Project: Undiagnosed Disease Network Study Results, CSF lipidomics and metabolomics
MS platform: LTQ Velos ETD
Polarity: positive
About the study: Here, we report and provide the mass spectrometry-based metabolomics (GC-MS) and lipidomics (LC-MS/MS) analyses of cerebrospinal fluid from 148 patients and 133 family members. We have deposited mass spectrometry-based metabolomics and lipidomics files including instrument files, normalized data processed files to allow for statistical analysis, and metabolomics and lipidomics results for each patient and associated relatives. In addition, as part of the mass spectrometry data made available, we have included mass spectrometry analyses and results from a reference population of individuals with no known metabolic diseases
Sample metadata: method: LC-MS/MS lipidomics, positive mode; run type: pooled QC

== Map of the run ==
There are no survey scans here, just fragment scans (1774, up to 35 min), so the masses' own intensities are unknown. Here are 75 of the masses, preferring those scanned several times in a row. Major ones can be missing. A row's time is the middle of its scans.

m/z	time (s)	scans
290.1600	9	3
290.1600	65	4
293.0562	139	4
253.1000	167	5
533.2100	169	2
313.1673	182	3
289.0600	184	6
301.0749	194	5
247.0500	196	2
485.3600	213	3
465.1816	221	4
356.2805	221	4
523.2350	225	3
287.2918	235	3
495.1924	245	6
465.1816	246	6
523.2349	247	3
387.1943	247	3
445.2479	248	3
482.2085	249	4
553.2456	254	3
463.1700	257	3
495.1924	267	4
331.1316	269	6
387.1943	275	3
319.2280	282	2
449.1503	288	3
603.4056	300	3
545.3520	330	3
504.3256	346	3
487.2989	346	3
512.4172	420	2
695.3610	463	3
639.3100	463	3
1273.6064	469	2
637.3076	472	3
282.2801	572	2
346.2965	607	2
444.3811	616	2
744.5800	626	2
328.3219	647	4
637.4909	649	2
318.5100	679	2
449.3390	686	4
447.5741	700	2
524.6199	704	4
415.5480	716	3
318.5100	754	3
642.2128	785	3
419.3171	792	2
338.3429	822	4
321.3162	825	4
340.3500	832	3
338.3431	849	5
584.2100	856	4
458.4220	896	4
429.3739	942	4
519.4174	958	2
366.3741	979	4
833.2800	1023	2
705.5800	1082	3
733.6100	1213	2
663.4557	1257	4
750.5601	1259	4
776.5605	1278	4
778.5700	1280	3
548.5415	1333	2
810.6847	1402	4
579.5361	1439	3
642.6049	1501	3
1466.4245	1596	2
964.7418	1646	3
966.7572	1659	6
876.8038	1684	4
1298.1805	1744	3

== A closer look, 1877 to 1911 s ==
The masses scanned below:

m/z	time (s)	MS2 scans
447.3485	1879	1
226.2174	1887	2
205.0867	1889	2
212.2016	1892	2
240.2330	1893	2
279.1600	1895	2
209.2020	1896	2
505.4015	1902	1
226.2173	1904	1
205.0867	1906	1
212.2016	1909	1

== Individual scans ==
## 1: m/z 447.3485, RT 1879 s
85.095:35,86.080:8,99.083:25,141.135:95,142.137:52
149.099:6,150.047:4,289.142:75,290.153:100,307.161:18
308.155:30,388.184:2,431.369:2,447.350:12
Tentative composition C28H47O4+. Much of the strong signal is not assigned to this ion.

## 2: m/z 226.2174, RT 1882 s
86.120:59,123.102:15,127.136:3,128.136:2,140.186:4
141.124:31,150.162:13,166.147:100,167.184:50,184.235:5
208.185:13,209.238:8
Tentative composition C14H28NO+. This scan alone may not settle the call.

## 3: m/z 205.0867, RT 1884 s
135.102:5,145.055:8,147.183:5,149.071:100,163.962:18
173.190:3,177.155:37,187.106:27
Tentative composition C12H13O3+. This scan alone may not settle the call. Much of the strong signal is not assigned to this ion.

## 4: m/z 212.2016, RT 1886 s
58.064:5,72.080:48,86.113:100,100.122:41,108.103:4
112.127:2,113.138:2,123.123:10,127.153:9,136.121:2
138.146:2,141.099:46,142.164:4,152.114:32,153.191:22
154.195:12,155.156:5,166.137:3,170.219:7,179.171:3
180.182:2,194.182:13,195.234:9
Tentative composition C13H26NO+. This scan alone may not settle the call.

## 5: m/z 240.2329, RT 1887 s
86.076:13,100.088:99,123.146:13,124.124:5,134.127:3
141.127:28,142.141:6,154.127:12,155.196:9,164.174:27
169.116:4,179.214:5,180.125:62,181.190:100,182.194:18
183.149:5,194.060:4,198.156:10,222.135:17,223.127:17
Tentative composition C15H30NO+. This scan alone may not settle the call.

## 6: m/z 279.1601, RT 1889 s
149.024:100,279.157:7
C16H23O4+; most likely C16H22O4 as [M+H]+. No structure assigned. Estimated probability 0.83. Likely class: Benzene and substituted derivatives. This scan alone may not settle the call.
Structure candidates for C16H22O4 [M+H]+, most likely first:
- Dibutyl phthalate, CCCCOC(=O)c1ccccc1C(=O)OCCCC (0.29)
- Diisobutyl phthalate, CC(C)COC(=O)c1ccccc1C(=O)OCC(C)C (0.06)
- Octyl hydrogen phthalate, CCCCCCCCOC(=O)c1ccccc1C(=O)O (0.05)
- something else (0.60)
Peak assignments:
- m/z 279.157 precursor
- m/z 149.024 C8H5O3+

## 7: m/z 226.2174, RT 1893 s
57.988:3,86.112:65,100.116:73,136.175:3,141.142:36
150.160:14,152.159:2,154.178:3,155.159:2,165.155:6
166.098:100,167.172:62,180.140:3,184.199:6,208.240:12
Tentative composition C14H28NO+. This scan alone may not settle the call.

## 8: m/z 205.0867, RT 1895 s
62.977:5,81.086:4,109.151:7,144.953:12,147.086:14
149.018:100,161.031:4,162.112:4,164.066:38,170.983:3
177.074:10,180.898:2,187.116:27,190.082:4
Tentative composition C12H13O3+. This scan alone may not settle the call. Much of the strong signal is not assigned to this ion.

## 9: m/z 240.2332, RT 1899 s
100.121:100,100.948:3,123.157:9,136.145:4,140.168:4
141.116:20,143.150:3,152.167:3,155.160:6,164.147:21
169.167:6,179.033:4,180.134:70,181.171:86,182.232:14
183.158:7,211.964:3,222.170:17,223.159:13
Tentative composition C15H30NO+. This scan alone may not settle the call.

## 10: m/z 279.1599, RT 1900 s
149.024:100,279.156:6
C16H23O4+; most likely C16H22O4 as [M+H]+. No structure assigned. Estimated probability 0.78.
Structure candidates for C16H22O4 [M+H]+, most likely first:
- Dibutyl phthalate, CCCCOC(=O)c1ccccc1C(=O)OCCCC (0.30)
- Diisobutyl phthalate, CC(C)COC(=O)c1ccccc1C(=O)OCC(C)C (0.06)
- Octyl hydrogen phthalate, CCCCCCCCOC(=O)c1ccccc1C(=O)O (0.05)
- something else (0.59)
Peak assignments:
- m/z 149.024 C8H5O3+

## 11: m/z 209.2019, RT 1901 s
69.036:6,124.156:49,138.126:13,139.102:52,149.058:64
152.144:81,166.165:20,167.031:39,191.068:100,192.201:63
Tentative composition C13H25N2+. This scan alone may not settle the call.

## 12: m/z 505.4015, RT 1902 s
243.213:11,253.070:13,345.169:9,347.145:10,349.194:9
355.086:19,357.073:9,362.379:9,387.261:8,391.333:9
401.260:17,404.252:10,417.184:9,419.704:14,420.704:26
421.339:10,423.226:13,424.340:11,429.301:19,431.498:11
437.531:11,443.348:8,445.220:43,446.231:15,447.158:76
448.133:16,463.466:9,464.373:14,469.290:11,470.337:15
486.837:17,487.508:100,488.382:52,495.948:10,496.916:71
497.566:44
Tentative composition C30H53N2O4+. This scan alone may not settle the call.

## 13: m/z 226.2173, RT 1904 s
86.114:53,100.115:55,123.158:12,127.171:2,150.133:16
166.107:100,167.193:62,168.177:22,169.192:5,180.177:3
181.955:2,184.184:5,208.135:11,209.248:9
Tentative composition C14H28NO+. This scan alone may not settle the call.

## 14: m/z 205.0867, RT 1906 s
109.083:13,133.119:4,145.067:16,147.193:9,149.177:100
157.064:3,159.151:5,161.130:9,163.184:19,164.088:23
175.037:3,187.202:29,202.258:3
Tentative composition C12H13O3+. This scan alone may not settle the call. Much of the strong signal is not assigned to this ion.

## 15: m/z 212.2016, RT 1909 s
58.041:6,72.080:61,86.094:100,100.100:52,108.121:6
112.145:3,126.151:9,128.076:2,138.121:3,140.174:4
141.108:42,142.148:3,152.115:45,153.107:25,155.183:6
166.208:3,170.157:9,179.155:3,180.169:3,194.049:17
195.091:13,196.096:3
Tentative composition C13H26NO+.

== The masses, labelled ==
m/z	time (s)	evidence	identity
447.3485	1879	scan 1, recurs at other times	tentatively C28H47O4+ (the spectrum may be mixed) (perhaps background, or a peak's tail)
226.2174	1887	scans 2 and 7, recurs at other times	tentatively C14H28NO+ (perhaps background, or a peak's tail)
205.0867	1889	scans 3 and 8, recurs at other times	tentatively C12H13O3+ (the spectrum may be mixed) (perhaps background, or a peak's tail)
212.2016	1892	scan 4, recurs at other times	tentatively C13H26NO+ (perhaps background, or a peak's tail)
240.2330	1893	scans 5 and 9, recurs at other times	tentatively C15H30NO+ (perhaps background, or a peak's tail)
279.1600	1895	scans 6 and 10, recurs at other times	probably C16H22O4 [M+H]+ (perhaps background, or a peak's tail)
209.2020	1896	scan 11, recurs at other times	tentatively C13H25N2+ (perhaps background, or a peak's tail)
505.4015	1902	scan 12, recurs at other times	tentatively C30H53N2O4+ (perhaps background, or a peak's tail)
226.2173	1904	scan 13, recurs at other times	tentatively C14H28NO+ (perhaps background, or a peak's tail)
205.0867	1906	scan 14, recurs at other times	tentatively C12H13O3+ (the spectrum may be mixed) (perhaps background, or a peak's tail)
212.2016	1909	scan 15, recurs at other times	tentatively C13H26NO+ (perhaps background, or a peak's tail)